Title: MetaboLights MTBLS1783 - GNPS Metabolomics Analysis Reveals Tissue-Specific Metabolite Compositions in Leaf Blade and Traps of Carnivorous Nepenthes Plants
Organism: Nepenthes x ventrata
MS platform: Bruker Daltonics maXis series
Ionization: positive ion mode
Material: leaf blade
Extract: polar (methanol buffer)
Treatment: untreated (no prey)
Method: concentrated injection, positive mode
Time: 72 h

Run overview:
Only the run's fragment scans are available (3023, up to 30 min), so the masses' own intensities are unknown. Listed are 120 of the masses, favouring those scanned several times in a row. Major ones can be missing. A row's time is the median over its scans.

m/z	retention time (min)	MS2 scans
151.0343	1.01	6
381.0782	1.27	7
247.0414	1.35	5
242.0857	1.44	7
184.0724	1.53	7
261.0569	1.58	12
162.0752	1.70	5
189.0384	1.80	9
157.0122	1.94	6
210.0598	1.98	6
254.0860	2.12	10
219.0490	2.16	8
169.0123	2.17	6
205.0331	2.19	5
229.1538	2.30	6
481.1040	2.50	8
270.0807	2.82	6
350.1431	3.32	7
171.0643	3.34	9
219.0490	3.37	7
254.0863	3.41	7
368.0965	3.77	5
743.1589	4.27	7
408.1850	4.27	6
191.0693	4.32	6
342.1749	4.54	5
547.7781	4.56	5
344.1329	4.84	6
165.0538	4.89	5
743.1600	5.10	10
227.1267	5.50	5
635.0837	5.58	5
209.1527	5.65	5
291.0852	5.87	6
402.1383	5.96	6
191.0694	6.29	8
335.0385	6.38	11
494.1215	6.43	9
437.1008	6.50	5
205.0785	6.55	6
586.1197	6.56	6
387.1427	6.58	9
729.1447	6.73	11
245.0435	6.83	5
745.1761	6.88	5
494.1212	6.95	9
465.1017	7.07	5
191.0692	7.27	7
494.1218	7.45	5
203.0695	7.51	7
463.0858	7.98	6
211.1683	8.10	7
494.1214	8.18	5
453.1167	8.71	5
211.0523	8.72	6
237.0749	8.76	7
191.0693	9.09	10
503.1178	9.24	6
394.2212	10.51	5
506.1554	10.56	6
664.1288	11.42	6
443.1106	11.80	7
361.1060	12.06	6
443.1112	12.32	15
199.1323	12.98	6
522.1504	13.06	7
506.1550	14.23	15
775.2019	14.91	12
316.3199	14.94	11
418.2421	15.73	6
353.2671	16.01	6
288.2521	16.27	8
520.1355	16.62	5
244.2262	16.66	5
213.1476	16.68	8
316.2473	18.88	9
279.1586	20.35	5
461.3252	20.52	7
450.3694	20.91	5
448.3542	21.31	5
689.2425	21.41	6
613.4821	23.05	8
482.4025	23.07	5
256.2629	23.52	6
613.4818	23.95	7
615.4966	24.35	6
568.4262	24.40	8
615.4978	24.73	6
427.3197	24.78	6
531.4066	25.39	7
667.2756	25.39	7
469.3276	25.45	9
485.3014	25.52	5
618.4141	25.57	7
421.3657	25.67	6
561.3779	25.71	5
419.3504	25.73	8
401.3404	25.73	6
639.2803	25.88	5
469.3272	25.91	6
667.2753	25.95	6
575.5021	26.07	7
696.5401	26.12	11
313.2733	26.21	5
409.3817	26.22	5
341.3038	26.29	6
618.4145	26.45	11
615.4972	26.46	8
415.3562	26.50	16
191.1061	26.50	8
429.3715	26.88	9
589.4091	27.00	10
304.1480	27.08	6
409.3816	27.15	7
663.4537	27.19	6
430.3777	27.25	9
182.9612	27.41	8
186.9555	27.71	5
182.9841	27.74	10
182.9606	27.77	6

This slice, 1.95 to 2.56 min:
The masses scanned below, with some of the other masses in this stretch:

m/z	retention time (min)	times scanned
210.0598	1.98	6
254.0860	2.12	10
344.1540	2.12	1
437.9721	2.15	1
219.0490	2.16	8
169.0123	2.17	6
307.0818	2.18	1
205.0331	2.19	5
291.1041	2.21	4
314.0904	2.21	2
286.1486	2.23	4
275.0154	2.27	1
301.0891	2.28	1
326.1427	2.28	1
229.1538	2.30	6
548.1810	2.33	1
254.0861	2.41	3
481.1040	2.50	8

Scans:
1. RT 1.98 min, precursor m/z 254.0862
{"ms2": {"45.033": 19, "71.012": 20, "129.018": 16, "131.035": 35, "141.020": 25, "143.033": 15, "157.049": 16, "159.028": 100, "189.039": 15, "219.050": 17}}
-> C8H16NO8+; most likely C8H12O8 as [M+NH4]+. No structure assigned.
Peak assignments: 45.033 C2H5O+; 71.012 C3H3O2+; 129.018 C5H5O4+; 131.035 C5H7O4+; 143.033 C6H7O4+; 157.049 C7H9O4+; 159.028 C6H7O5+; 189.039 C7H9O6+; 219.050 C8H11O7+ (loss of H2O + NH3)
Candidates for C8H12O8 [M+NH4]+, with the chance of each: COC(=O)C(O)C(O)(CC(=O)O)C(=O)OC, p=11%; COC(=O)C1OC(O)C(O)OC1C(=O)OC (in silico), p=4%; other, p=85%

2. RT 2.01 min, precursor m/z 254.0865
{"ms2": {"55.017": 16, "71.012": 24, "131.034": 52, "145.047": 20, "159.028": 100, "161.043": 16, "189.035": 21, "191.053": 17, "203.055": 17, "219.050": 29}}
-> C8H16NO8+; most likely C8H12O8 as [M+NH4]+. No structure assigned.
Peak assignments: 55.017 C3H3O+; 71.012 C3H3O2+; 131.034 C5H7O4+; 159.028 C6H7O5+; 219.050 C8H11O7+ (loss of H2O + NH3)
Candidates for C8H12O8 [M+NH4]+, with the chance of each: COC(=O)C(O)C(O)(CC(=O)O)C(=O)OC, p=11%; COC(=O)C1OC(O)C(O)OC1C(=O)OC (in silico), p=4%; other, p=85%

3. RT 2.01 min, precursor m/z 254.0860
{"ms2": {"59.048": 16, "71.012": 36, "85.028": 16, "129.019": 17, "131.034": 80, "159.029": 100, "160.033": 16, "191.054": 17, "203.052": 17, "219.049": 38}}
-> C8H16NO8+; most likely C8H12O8 as [M+NH4]+. No structure assigned.
Peak assignments: 59.048 C3H7O+; 71.012 C3H3O2+; 85.028 C4H5O2+; 129.019 C5H5O4+; 131.034 C5H7O4+; 159.029 C6H7O5+; 191.054 C7H11O6+ (loss of CH5NO2); 219.049 C8H11O7+ (loss of H2O + NH3)
Candidates for C8H12O8 [M+NH4]+, with the chance of each: COC(=O)C(O)C(O)(CC(=O)O)C(=O)OC, p=11%; COC(=O)C1OC(O)C(O)OC1C(=O)OC (in silico), p=4%; other, p=85%

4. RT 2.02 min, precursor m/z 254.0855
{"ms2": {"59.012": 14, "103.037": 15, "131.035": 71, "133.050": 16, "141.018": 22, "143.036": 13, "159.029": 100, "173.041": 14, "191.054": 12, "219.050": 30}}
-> C8H16NO8+; most likely C8H12O8 as [M+NH4]+. No structure assigned.
Peak assignments: 59.012 C2H3O2+; 133.050 C5H9O4+; 141.018 C6H5O4+; 159.029 C6H7O5+; 191.054 C7H11O6+ (loss of CH5NO2); 219.050 C8H11O7+ (loss of H2O + NH3)
Candidates for C8H12O8 [M+NH4]+, with the chance of each: COC(=O)C(O)C(O)(CC(=O)O)C(=O)OC, p=11%; COC(=O)C1OC(O)C(O)OC1C(=O)OC (in silico), p=4%; other, p=85%

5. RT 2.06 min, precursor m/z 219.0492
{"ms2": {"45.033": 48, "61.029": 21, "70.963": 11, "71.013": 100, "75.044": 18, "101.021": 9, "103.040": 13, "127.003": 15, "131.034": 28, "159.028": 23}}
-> Appears at about the same time as scan 1, and the two masses fit one molecule, C8H12O8, as [M+NH4]+ there and [M+H-H2O]+ here. So this ion is probably C8H11O7+.
Peak assignments: 45.033 C2H5O+; 61.029 C2H5O2+; 71.013 C3H3O2+; 75.044 C3H7O2+; 103.040 C4H7O3+; 127.003 C5H3O4+ (loss of C3H8O3); 131.034 C5H7O4+ (loss of C3H4O3); 159.028 C6H7O5+ (loss of C2H4O2)
Candidates for C8H10O7 [M+H]+, with the chance of each: dimethyl (2S,3S)-3-hydroxy-5-oxooxolane-2,3-dicarboxylate, COC(=O)C1OC(=O)CC1(O)C(=O)OC (in silico), p=7%; COC(=O)C(O)C1OC(=O)C(OC)=C1O (in silico), p=3%; other, p=90%

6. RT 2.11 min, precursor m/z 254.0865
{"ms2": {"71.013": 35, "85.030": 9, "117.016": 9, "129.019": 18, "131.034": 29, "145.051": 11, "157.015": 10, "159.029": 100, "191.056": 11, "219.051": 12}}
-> C8H16NO8+; most likely C8H12O8 as [M+NH4]+. No structure assigned.
Peak assignments: 71.013 C3H3O2+; 129.019 C5H5O4+; 131.034 C5H7O4+; 159.029 C6H7O5+
Candidates for C8H12O8 [M+NH4]+, with the chance of each: COC(=O)C(O)C(O)(CC(=O)O)C(=O)OC, p=11%; COC(=O)C1OC(O)C(O)OC1C(=O)OC (in silico), p=4%; other, p=85%

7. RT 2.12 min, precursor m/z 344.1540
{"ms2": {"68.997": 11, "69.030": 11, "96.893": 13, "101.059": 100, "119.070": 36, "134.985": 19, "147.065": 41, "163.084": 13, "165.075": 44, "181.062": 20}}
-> C12H26NO10+; most likely C12H22O10 as [M+NH4]+. No structure assigned.
Peak assignments: 68.997 C3HO2+; 101.059 C5H9O2+; 119.070 C5H11O3+; 147.065 C6H11O4+; 165.075 C6H13O5+
Candidates for C12H22O10 [M+NH4]+, with the chance of each: Neohesperidose, CC1OC(OC2C(O)OC(CO)C(O)C2O)C(O)C(O)C1O, p=15%; O=C(O)CCC(OC1OC(CO)C(O)C(O)C1O)C(O)CO, p=6%; other, p=79%

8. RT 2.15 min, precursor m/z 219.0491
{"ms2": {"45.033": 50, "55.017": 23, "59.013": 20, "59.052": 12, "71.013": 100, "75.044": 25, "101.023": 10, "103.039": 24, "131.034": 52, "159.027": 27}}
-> Appears at about the same time as scan 1, and the two masses fit one molecule, C8H12O8, as [M+NH4]+ there and [M+H-H2O]+ here. The ion is then C8H11O7+.
Peak assignments: 45.033 C2H5O+; 55.017 C3H3O+; 59.013 C2H3O2+; 71.013 C3H3O2+; 75.044 C3H7O2+; 101.023 C4H5O3+; 103.039 C4H7O3+; 131.034 C5H7O4+ (loss of C3H4O3)
Candidates for C8H10O7 [M+H]+, with the chance of each: dimethyl (2S,3S)-3-hydroxy-5-oxooxolane-2,3-dicarboxylate, COC(=O)C1OC(=O)CC1(O)C(=O)OC (in silico), p=7%; COC(=O)C(O)C1OC(=O)C(OC)=C1O (in silico), p=3%; other, p=90%

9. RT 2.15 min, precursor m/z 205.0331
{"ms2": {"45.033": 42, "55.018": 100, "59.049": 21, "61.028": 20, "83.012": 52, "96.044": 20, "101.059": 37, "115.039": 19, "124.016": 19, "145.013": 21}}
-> The ion is C7H9O7+.
Peak assignments: 45.033 C2H5O+; 55.018 C3H3O+; 59.049 C3H7O+; 61.028 C2H5O2+; 83.012 C4H3O2+; 115.039 C5H7O3+ (loss of C2H2O4); 124.016 C6H4O3+•; 145.013 C5H5O5+ (loss of C2H4O2)

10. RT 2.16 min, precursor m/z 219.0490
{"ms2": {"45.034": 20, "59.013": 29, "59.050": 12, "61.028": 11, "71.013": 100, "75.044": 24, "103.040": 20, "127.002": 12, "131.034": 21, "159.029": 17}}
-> Elutes with scan 1, and together they fit one molecule, C8H12O8, as [M+NH4]+ there and [M+H-H2O]+ here. That would make the ion C8H11O7+.
Peak assignments: 45.034 C2H5O+; 59.013 C2H3O2+; 59.050 C3H7O+; 61.028 C2H5O2+; 71.013 C3H3O2+; 75.044 C3H7O2+; 127.002 C5H3O4+ (loss of C3H8O3); 131.034 C5H7O4+ (loss of C3H4O3); 159.029 C6H7O5+ (loss of C2H4O2)

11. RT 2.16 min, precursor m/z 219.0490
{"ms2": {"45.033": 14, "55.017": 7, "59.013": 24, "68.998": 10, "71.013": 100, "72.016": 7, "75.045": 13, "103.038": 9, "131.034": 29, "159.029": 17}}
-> Elutes with scan 1, and together they fit one molecule, C8H12O8, as [M+NH4]+ there and [M+H-H2O]+ here. So this ion is probably C8H11O7+.
Peak assignments: 45.033 C2H5O+; 55.017 C3H3O+; 59.013 C2H3O2+; 68.998 C3HO2+; 71.013 C3H3O2+; 75.045 C3H7O2+; 103.038 C4H7O3+; 131.034 C5H7O4+ (loss of C3H4O3); 159.029 C6H7O5+ (loss of C2H4O2)
Candidates for C8H10O7 [M+H]+, with the chance of each: dimethyl (2S,3S)-3-hydroxy-5-oxooxolane-2,3-dicarboxylate, COC(=O)C1OC(=O)CC1(O)C(=O)OC (in silico), p=7%; COC(=O)C(O)C1OC(=O)C(OC)=C1O (in silico), p=3%; other, p=90%

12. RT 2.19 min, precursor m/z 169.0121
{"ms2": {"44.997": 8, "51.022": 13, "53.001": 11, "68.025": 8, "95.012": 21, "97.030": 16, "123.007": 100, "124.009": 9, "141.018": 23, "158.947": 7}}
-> The ion is C7H5O5+.
Peak assignments: 44.997 CHO2+; 51.022 C4H3+; 53.001 C3HO+; 95.012 C5H3O2+ (loss of C2H2O3); 141.018 C6H5O4+ (loss of CO)

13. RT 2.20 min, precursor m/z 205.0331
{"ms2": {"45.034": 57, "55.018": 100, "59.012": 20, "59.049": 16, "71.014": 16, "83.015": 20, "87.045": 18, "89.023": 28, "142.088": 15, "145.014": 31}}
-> The ion is C7H9O7+.
Peak assignments: 45.034 C2H5O+; 55.018 C3H3O+; 59.012 C2H3O2+; 59.049 C3H7O+; 87.045 C4H7O2+; 89.023 C3H5O3+; 145.014 C5H5O5+ (loss of C2H4O2)

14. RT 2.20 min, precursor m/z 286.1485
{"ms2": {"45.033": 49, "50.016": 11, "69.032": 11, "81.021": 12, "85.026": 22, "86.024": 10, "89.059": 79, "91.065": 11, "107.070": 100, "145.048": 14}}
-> Small ions: 107.070 C4H11O3+, 89.059 C4H9O2+, 86.024 C3H4NO2+, 45.033 C2H5O+. Possible markers: 89.059 (polyethylene glycol unit). Candidate ion formulas, none certain: C10H24NO8+, score 0.46.

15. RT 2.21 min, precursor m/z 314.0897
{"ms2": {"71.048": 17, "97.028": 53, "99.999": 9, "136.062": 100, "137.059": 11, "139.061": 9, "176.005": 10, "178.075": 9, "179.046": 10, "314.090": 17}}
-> [M+H]+ of C11H15N5O4S; a weak lead is 5'-Deoxy-5'-(methylsulfinyl)adenosine, C[S+]([O-])CC1OC(n2cnc3c(N)ncnc32)C(O)C1O or something close to it.
Peak assignments: 71.048 C4H7O+; 97.028 C5H5O2+; 136.062 C5H6N5+; 137.059 C8H9O2+; 139.061 C5H7N4O+; 314.090 C11H16N5O4S+ precursor
Candidates for C11H15N5O4S [M+H]+, with the chance of each: 5'-Deoxy-5'-(methylsulfinyl)adenosine, C[S+]([O-])CC1OC(n2cnc3c(N)ncnc32)C(O)C1O, p=21%; CSC1(n2cnc3c(N)ncnc32)OC(CO)C(O)C1O, p=4%; COC1C(COS)OC(n2cnc3c(N)ncnc32)C1O, p=3%; Nc1ncnc2c1ncn2C1OC(CO)C(O)C1OCS, p=3%; other, p=69%

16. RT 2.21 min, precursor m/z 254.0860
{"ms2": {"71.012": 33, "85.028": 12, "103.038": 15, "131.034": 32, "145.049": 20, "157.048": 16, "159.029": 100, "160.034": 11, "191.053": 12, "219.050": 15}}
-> C8H16NO8+; most likely C8H12O8 as [M+NH4]+. No structure assigned.
Peak assignments: 71.012 C3H3O2+; 85.028 C4H5O2+; 103.038 C4H7O3+; 131.034 C5H7O4+; 145.049 C6H9O4+; 159.029 C6H7O5+; 219.050 C8H11O7+ (loss of H2O + NH3)
Candidates for C8H12O8 [M+NH4]+, with the chance of each: COC(=O)C(O)C(O)(CC(=O)O)C(=O)OC, p=11%; COC(=O)C1OC(O)C(O)OC1C(=O)OC (in silico), p=4%; other, p=85%

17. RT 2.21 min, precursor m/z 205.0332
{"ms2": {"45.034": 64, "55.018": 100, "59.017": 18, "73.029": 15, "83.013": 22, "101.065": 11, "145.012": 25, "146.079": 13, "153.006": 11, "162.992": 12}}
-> Ion formula probably C7H9O7+.
Peak assignments: 45.034 C2H5O+; 55.018 C3H3O+; 83.013 C4H3O2+

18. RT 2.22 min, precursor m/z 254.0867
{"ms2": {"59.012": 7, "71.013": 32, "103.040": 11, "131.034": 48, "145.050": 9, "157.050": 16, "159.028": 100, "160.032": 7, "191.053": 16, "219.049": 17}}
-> C8H16NO8+; most likely C8H12O8 as [M+NH4]+. No structure assigned.
Peak assignments: 59.012 C2H3O2+; 71.013 C3H3O2+; 131.034 C5H7O4+; 157.050 C7H9O4+; 159.028 C6H7O5+; 219.049 C8H11O7+ (loss of H2O + NH3)
Candidates for C8H12O8 [M+NH4]+, with the chance of each: COC(=O)C(O)C(O)(CC(=O)O)C(=O)OC, p=11%; COC(=O)C1OC(O)C(O)OC1C(=O)OC (in silico), p=4%; other, p=85%

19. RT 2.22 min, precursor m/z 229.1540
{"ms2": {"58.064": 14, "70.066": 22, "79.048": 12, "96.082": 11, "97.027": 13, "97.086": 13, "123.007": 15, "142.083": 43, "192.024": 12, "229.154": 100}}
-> The ion is C11H21N2O3+. This scan alone may not settle the call.

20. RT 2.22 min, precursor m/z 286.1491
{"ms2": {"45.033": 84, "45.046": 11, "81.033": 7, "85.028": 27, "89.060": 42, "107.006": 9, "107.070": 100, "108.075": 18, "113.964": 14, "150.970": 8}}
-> Small ions: 107.070 C4H11O3+, 89.060 C4H9O2+, 85.028 C4H5O2+, 45.033 C2H5O+. Possible markers: 89.060 (polyethylene glycol unit). Candidate ion formulas, none certain: C10H24NO8+, score 0.36.

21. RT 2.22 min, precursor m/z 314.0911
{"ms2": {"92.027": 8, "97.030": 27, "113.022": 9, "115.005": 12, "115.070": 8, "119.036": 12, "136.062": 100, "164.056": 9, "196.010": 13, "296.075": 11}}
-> C11H16N5O4S+; most likely C11H15N5O4S as [M+H]+. No structure assigned.
Peak assignments: 113.022 C5H5O3+; 119.036 C7H5NO+•; 136.062 C5H6N5+; 164.056 C6H6N5O+
Candidates for C11H15N5O4S [M+H]+, with the chance of each: 5'-Deoxy-5'-(methylsulfinyl)adenosine, C[S+]([O-])CC1OC(n2cnc3c(N)ncnc32)C(O)C1O, p=21%; other, p=79%

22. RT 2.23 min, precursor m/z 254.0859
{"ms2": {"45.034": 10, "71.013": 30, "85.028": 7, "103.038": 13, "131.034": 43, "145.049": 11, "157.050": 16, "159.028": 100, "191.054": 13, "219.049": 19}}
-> C8H16NO8+; most likely C8H12O8 as [M+NH4]+. No structure assigned.
Peak assignments: 45.034 C2H5O+; 71.013 C3H3O2+; 85.028 C4H5O2+; 103.038 C4H7O3+; 131.034 C5H7O4+; 145.049 C6H9O4+; 159.028 C6H7O5+; 191.054 C7H11O6+ (loss of CH5NO2); 219.049 C8H11O7+ (loss of H2O + NH3)
Candidates for C8H12O8 [M+NH4]+, with the chance of each: COC(=O)C(O)C(O)(CC(=O)O)C(=O)OC, p=11%; COC(=O)C1OC(O)C(O)OC1C(=O)OC (in silico), p=4%; other, p=85%

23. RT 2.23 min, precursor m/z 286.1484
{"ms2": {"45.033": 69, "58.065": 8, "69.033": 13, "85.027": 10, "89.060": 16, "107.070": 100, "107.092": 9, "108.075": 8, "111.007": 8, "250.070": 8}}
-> Ion formula probably C10H24NO8+.
Peak assignments: 45.033 C2H5O+; 69.033 C4H5O+; 89.060 C4H9O2+; 107.070 C4H11O3+; 111.007 C5H3O3+

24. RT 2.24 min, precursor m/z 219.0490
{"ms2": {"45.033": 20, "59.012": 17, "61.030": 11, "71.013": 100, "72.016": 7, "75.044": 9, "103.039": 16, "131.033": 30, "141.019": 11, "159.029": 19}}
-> This mass peaks at the same time as that of scan 1, and together they fit one molecule, C8H12O8, as [M+NH4]+ there and [M+H-H2O]+ here. The ion is then C8H11O7+.
Peak assignments: 45.033 C2H5O+; 59.012 C2H3O2+; 71.013 C3H3O2+; 75.044 C3H7O2+; 103.039 C4H7O3+; 131.033 C5H7O4+ (loss of C3H4O3); 141.019 C6H5O4+ (loss of C2H6O3); 159.029 C6H7O5+ (loss of C2H4O2)
Candidates for C8H10O7 [M+H]+, with the chance of each: dimethyl (2S,3S)-3-hydroxy-5-oxooxolane-2,3-dicarboxylate, COC(=O)C1OC(=O)CC1(O)C(=O)OC (in silico), p=7%; COC(=O)C(O)C1OC(=O)C(OC)=C1O (in silico), p=3%; other, p=90%

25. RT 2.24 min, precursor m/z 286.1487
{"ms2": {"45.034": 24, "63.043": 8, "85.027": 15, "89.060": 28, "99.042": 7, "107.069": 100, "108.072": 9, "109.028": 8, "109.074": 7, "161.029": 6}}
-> Ion formula probably C10H24NO8+.
Peak assignments: 45.034 C2H5O+; 63.043 C2H7O2+; 85.027 C4H5O2+; 89.060 C4H9O2+; 107.069 C4H11O3+; 109.028 C6H5O2+

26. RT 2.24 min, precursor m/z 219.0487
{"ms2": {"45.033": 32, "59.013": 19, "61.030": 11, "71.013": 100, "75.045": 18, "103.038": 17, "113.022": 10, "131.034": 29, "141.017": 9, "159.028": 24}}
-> This mass peaks at the same time as that of scan 1, and the two masses fit one molecule, C8H12O8, as [M+NH4]+ there and [M+H-H2O]+ here. That would make the ion C8H11O7+.
Peak assignments: 45.033 C2H5O+; 59.013 C2H3O2+; 71.013 C3H3O2+; 75.045 C3H7O2+; 103.038 C4H7O3+; 113.022 C5H5O3+; 131.034 C5H7O4+ (loss of C3H4O3); 141.017 C6H5O4+ (loss of C2H6O3); 159.028 C6H7O5+ (loss of C2H4O2)
Candidates for C8H10O7 [M+H]+, with the chance of each: dimethyl (2S,3S)-3-hydroxy-5-oxooxolane-2,3-dicarboxylate, COC(=O)C1OC(=O)CC1(O)C(=O)OC (in silico), p=7%; COC(=O)C(O)C1OC(=O)C(OC)=C1O (in silico), p=3%; other, p=90%

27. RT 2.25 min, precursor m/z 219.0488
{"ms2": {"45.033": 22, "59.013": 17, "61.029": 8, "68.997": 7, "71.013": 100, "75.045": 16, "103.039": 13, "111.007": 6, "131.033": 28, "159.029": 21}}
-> This mass peaks at the same time as that of scan 1, and the two masses fit one molecule, C8H12O8, as [M+NH4]+ there and [M+H-H2O]+ here. That would make the ion C8H11O7+.
Peak assignments: 45.033 C2H5O+; 59.013 C2H3O2+; 61.029 C2H5O2+; 68.997 C3HO2+; 71.013 C3H3O2+; 75.045 C3H7O2+; 103.039 C4H7O3+; 111.007 C5H3O3+; 131.033 C5H7O4+ (loss of C3H4O3); 159.029 C6H7O5+ (loss of C2H4O2)

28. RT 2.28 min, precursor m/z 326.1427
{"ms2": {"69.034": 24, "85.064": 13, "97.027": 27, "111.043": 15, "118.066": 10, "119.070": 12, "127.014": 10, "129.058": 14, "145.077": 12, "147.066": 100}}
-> Ion formula probably C12H24NO9+.
Peak assignments: 69.034 C4H5O+; 85.064 C5H9O+; 111.043 C6H7O2+; 119.070 C5H11O3+; 147.066 C6H11O4+

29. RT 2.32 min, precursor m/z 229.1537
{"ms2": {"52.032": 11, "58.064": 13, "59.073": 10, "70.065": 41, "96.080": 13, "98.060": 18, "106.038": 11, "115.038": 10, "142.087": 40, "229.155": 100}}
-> C11H21N2O3+; most likely C11H20N2O3 as [M+H]+. No structure assigned.

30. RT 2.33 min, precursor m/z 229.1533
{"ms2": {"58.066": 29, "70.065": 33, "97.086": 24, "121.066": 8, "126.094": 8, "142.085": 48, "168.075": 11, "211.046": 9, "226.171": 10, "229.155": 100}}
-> Ion formula probably C11H21N2O3+.

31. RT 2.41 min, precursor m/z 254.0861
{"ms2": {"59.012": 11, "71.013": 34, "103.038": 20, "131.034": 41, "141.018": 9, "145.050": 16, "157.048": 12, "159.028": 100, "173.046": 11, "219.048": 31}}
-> C8H16NO8+; most likely C8H12O8 as [M+NH4]+. No structure assigned.
Peak assignments: 59.012 C2H3O2+; 71.013 C3H3O2+; 103.038 C4H7O3+; 131.034 C5H7O4+; 141.018 C6H5O4+; 145.050 C6H9O4+; 159.028 C6H7O5+
Candidates for C8H12O8 [M+NH4]+, with the chance of each: COC(=O)C(O)C(O)(CC(=O)O)C(=O)OC, p=11%; COC(=O)C1OC(O)C(O)OC1C(=O)OC (in silico), p=4%; other, p=85%

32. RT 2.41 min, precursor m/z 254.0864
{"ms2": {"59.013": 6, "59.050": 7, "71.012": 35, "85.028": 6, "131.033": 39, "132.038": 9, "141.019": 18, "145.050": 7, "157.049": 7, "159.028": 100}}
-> C8H16NO8+; most likely C8H12O8 as [M+NH4]+. No structure assigned.
Peak assignments: 59.013 C2H3O2+; 59.050 C3H7O+; 71.012 C3H3O2+; 85.028 C4H5O2+; 131.033 C5H7O4+; 145.050 C6H9O4+; 157.049 C7H9O4+; 159.028 C6H7O5+
Candidates for C8H12O8 [M+NH4]+, with the chance of each: COC(=O)C(O)C(O)(CC(=O)O)C(=O)OC, p=11%; COC(=O)C1OC(O)C(O)OC1C(=O)OC (in silico), p=4%; other, p=85%

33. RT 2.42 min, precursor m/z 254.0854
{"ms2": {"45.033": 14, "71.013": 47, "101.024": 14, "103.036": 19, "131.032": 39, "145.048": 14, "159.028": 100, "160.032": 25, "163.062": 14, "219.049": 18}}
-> C8H16NO8+; most likely C8H12O8 as [M+NH4]+. No structure assigned.
Peak assignments: 45.033 C2H5O+; 71.013 C3H3O2+; 101.024 C4H5O3+; 159.028 C6H7O5+; 219.049 C8H11O7+ (loss of H2O + NH3)
Candidates for C8H12O8 [M+NH4]+, with the chance of each: COC(=O)C(O)C(O)(CC(=O)O)C(=O)OC, p=11%; COC(=O)C1OC(O)C(O)OC1C(=O)OC (in silico), p=4%; other, p=85%

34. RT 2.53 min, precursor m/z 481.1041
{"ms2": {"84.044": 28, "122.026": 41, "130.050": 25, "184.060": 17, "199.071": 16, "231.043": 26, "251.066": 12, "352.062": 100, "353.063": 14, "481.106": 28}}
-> Ion C17H18FN8O6S+; neutral C17H17FN8O6S, RDBE 13; structure open.
Peak assignments: 84.044 C4H6NO+; 130.050 C5H8NO3+; 352.062 C12H11FN7O3S+; 481.106 C17H18FN8O6S+ precursor

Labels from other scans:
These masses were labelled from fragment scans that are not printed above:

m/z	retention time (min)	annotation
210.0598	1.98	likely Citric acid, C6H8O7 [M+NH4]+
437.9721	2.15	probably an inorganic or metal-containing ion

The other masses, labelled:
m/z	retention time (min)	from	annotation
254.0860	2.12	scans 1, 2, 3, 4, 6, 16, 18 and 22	probably C8H12O8 [M+NH4]+
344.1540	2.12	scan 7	probably C12H22O10 [M+NH4]+
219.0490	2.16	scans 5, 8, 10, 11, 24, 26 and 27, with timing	probably [M+H-H2O]+ of the molecule that gives 254.0860 (C8H12O8)
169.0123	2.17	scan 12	C7H5O5+
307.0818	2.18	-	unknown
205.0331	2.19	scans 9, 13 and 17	C7H9O7+
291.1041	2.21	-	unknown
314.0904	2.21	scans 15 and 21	tentatively 5'-Deoxy-5'-(methylsulfinyl)adenosine or an isomer, C11H15N5O4S [M+H]+
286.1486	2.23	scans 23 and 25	tentatively C10H24NO8+
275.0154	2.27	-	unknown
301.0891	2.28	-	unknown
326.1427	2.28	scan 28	tentatively C12H24NO9+
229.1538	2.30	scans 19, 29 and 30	probably C11H20N2O3 [M+H]+
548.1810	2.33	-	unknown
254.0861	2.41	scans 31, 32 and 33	probably C8H12O8 [M+NH4]+
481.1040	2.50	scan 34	C17H18FN8O6S+

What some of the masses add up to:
- At 2.12 min, 2 masses probably come from one molecule, C8H12O8: 254.0860 [M+NH4]+ and 219.0490 [M+H-H2O]+.